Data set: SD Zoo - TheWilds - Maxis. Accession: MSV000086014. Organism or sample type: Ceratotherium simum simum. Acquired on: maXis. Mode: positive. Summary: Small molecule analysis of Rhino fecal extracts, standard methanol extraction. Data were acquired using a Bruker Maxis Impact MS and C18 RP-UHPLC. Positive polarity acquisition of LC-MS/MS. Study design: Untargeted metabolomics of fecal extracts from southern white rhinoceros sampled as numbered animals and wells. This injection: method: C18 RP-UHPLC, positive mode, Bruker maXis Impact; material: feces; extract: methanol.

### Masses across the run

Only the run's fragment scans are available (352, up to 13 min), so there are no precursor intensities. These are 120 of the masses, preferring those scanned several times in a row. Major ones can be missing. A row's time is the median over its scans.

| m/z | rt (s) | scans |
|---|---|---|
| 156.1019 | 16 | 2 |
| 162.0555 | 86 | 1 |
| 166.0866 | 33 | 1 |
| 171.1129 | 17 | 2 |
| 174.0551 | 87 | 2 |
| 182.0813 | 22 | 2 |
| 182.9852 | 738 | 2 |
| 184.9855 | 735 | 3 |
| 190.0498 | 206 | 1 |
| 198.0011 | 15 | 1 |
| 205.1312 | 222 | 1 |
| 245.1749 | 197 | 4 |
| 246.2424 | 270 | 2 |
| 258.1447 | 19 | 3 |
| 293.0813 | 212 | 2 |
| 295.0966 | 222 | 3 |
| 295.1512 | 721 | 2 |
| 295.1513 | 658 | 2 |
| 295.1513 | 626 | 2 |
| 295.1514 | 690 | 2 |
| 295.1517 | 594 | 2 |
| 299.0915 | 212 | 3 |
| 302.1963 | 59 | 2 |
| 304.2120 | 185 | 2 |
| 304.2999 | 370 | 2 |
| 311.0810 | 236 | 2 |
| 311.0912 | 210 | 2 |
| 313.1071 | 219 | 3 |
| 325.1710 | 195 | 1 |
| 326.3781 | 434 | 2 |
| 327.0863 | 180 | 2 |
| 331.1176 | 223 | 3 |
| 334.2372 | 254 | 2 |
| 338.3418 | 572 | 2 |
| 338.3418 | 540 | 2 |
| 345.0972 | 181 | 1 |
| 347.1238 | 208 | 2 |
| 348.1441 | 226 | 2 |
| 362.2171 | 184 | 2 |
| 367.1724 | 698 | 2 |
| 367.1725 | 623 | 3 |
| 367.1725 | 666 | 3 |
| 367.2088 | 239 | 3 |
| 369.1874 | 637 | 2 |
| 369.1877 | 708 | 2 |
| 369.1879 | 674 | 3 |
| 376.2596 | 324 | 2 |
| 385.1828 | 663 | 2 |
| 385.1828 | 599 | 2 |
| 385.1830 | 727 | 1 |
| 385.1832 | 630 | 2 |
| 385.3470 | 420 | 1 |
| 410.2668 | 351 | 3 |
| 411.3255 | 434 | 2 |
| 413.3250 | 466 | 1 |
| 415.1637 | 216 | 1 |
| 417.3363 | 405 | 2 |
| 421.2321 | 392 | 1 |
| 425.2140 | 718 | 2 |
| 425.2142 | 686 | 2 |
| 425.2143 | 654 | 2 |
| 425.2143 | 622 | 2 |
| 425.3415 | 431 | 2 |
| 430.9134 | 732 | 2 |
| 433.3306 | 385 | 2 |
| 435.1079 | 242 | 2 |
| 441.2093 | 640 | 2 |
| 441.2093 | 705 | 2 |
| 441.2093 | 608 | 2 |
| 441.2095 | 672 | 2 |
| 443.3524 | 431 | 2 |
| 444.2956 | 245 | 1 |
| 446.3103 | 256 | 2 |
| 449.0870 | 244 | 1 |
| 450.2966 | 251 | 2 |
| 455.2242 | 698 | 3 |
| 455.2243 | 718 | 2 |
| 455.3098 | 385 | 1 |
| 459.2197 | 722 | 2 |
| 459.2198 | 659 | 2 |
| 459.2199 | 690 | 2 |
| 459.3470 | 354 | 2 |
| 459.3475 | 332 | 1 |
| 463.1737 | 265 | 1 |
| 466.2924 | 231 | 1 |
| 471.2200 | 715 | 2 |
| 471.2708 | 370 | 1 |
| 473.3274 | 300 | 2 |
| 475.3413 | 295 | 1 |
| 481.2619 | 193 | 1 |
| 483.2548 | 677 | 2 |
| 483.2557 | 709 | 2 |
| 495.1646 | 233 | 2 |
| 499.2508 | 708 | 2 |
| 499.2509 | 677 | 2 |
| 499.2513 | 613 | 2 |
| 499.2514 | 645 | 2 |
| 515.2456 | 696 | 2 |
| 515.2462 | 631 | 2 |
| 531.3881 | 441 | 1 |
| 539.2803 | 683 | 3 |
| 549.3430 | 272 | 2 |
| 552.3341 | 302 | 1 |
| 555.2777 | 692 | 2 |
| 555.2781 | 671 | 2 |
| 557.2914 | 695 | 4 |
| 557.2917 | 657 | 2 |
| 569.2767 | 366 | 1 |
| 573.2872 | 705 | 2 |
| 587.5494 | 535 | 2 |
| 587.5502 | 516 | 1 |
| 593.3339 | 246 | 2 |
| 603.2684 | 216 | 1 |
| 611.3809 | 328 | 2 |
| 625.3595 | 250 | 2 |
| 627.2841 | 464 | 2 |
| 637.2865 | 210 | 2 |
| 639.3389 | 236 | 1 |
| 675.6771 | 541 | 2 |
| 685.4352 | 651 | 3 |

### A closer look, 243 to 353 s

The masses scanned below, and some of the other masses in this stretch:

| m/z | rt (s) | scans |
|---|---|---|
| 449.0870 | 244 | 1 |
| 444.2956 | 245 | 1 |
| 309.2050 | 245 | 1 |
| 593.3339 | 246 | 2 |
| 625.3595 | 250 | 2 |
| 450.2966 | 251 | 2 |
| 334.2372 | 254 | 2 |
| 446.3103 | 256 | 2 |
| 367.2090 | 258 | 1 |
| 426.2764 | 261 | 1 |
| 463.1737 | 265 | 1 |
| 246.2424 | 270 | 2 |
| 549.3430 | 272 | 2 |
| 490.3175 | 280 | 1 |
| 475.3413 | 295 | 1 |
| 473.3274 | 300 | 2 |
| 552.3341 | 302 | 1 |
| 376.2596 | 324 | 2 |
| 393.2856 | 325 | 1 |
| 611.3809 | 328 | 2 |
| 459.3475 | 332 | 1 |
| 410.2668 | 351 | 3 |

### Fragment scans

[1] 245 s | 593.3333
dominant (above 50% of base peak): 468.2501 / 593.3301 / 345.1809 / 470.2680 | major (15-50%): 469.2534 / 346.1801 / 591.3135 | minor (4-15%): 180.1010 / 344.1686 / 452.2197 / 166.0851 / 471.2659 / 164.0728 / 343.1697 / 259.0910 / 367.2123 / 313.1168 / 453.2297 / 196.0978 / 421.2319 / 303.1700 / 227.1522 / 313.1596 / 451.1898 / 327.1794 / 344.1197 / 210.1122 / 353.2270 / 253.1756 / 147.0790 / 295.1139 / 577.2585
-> Fragment formulas: 471.2659 C30H35N2O3+, 470.2680 C31H36NO3+, 468.2501 C26H34N3O5+, 346.1801 C23H24NO2+, 345.1809 C19H25N2O4+, 180.1010 C10H14NO2+. Tentatively Urobilinogen, CCC1=C(C)C(Cc2[nH]c(Cc3[nH]c(CC4NC(=O)C(C)=C4CC)c(C)c3CCC(=O)O)c(CCC(=O)O)c2C)NC1=O (C33H44N4O6, [M+H]+). Estimated probability 0.57. Likely class: Tetrapyrroles and derivatives.
Candidates for C33H44N4O6 [M+H]+, with the chance of each:
  Urobilinogen, CCC1=C(C)C(Cc2[nH]c(Cc3[nH]c(CC4NC(=O)C(C)=C4CC)c(C)c3CCC(=O)O)c(CCC(=O)O)c2C)NC1=O, p=57%
  CCC=C(C)C(Cc1[nH]c(C=C2N=C(CC3NC(=O)C(C)=C3CC)C(C)=C2CCC(=O)O)c(CCC(=O)O)c1C)NC=O, p=4%
  CCC1=C(C)C(Cc2[nH]c(Cc3[nH]c(CC4NC(=O)C(CC)=C4C)c(C)c3CCC(=O)O)c(CCC(=O)O)c2C)NC1=O, p=4%
  something else, p=35%

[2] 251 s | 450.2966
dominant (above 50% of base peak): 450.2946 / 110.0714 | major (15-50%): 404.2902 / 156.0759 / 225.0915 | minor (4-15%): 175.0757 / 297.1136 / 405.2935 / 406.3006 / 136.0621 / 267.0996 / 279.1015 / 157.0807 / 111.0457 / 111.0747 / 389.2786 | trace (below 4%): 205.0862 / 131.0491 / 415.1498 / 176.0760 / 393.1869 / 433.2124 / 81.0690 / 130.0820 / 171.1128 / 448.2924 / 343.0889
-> Best ion formula, uncertain: C24H40N3O5+. This scan alone may not settle the call. Estimated probability 0.87.

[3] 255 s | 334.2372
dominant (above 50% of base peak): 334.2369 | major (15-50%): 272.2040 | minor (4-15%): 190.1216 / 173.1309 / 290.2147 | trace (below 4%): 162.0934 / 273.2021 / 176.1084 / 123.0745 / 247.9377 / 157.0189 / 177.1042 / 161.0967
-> Composition C20H32NO3+; not identified further. This scan alone may not settle the call.

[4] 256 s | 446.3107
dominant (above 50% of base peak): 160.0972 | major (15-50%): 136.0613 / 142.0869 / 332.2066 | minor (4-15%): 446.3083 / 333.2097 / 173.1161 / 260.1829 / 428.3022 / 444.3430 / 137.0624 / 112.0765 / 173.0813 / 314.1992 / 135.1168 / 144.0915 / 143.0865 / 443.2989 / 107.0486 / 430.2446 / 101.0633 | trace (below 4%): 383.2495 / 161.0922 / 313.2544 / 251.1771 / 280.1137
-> Fragments with one fitting formula: 160.0972 C7H14NO3+, 142.0869 C7H12NO2+.

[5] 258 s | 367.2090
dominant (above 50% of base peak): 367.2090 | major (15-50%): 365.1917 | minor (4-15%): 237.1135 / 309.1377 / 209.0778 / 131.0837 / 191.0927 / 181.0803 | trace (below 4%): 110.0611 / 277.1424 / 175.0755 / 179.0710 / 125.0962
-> Best ion formula, uncertain: C18H32NaO6+. This scan alone may not settle the call.

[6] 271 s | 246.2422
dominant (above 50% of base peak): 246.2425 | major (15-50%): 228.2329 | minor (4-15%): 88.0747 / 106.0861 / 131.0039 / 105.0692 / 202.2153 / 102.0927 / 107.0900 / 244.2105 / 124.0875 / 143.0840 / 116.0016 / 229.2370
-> Composition C14H32NO2+; not identified further. This scan alone may not settle the call.

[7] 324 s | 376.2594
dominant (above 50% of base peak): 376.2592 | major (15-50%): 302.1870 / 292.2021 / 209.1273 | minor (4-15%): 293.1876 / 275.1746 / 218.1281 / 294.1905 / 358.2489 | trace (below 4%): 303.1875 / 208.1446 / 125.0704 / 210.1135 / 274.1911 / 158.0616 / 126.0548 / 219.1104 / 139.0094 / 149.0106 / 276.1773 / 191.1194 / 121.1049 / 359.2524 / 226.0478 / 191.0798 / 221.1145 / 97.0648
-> Peaks explained: 358.2489 C21H32N3O2+, 302.1870 C17H24N3O2+, 292.2021 C16H26N3O2+, 275.1746 C16H23N2O2+, 218.1281 C12H16N3O+, 208.1446 C11H18N3O+. [M+H]+ of C21H33N3O3, probably CC(C)(C)C(=O)Nc1cc(NC(=O)C(C)(C)C)cc(NC(=O)C(C)(C)C)c1. Estimated probability 0.70. Likely class: Benzene and substituted derivatives.
Candidates for C21H33N3O3 [M+H]+, with the chance of each:
  CC(C)(C)C(=O)Nc1cc(NC(=O)C(C)(C)C)cc(NC(=O)C(C)(C)C)c1, p=70%
  something else, p=30%

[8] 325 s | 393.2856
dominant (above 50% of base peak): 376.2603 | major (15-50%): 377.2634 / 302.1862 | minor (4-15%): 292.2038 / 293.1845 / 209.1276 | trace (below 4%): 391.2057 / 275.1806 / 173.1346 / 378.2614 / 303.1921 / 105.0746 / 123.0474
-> Elutes with scan 7, and together they fit one molecule, C21H33N3O3, as [M+H]+ there and [M+NH4]+ here. Fragments: 376.2603 C21H34N3O3+, 293.1845 C16H25N2O3+, 209.1276 C11H17N2O2+. Tentatively CC(C)(C)C(=O)Nc1cc(NC(=O)C(C)(C)C)cc(NC(=O)C(C)(C)C)c1 (C21H33N3O3, [M+NH4]+). Estimated probability 0.67. Likely class: Benzene and substituted derivatives.
Candidates for C21H33N3O3 [M+NH4]+, with the chance of each:
  CC(C)(C)C(=O)Nc1cc(NC(=O)C(C)(C)C)cc(NC(=O)C(C)(C)C)c1, p=67%
  N-[3,5-bis(2-methylbutanoylamino)phenyl]-2-methylbutanamide, CCC(C)C(=O)Nc1cc(NC(=O)C(C)CC)cc(NC(=O)C(C)CC)c1, p=5%
  something else, p=28%

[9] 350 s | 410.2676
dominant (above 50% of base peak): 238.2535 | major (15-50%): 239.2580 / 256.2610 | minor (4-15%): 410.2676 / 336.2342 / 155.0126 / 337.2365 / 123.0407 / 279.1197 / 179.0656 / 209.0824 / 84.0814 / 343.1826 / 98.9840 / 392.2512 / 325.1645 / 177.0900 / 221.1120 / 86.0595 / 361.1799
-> C19H41NO6P+; most likely C19H40NO6P as [M+H]+. No structure assigned. This scan alone may not settle the call. Estimated probability 0.75.

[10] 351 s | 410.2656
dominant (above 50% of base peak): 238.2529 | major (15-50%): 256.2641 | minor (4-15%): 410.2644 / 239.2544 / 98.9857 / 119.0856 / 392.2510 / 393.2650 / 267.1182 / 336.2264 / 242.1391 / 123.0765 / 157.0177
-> Fragment formulas: 256.2641 C16H34NO+, 238.2529 C16H32N+, 119.0856 C9H11+. Probably LPE O-14:1, C19H40NO6P, as [M+H]+. Estimated probability 0.90.

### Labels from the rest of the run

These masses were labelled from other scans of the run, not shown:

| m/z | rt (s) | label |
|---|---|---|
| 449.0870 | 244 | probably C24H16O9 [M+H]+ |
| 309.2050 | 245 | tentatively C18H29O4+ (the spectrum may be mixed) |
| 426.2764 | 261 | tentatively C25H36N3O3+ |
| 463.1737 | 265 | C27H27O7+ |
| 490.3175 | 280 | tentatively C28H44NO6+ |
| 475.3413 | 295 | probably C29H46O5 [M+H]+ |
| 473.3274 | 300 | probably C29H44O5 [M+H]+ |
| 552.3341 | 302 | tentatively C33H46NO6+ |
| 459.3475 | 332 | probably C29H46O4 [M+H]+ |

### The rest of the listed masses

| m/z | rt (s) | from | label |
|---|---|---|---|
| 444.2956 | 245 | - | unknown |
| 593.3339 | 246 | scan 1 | tentatively Urobilinogen, C33H44N4O6 [M+H]+ |
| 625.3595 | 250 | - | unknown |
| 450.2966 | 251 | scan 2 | tentatively C24H40N3O5+ |
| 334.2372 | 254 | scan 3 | probably C20H32NO3+ |
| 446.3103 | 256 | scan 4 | unknown |
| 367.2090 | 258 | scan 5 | tentatively C18H32NaO6+ |
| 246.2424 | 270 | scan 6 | probably C14H32NO2+ |
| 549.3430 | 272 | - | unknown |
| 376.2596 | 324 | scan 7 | likely CC(C)(C)C(=O)Nc1cc(NC(=O)C(C)(C)C)cc(NC(=O)C(C)(C)C)c1, C21H33N3O3 [M+H]+, usually a lab contaminant |
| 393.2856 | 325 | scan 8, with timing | probably [M+NH4]+ of the molecule that gives 376.2596 (C21H33N3O3), usually a lab contaminant |
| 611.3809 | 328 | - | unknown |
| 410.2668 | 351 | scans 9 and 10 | likely LPE O-14:1, C19H40NO6P [M+H]+ |

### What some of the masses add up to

- At 324 s, 2 masses probably come from one molecule, likely CC(C)(C)C(=O)Nc1cc(NC(=O)C(C)(C)C)cc(NC(=O)C(C)(C)C)c1 (C21H33N3O3), usually a lab contaminant: 376.2596 [M+H]+ and 393.2856 [M+NH4]+.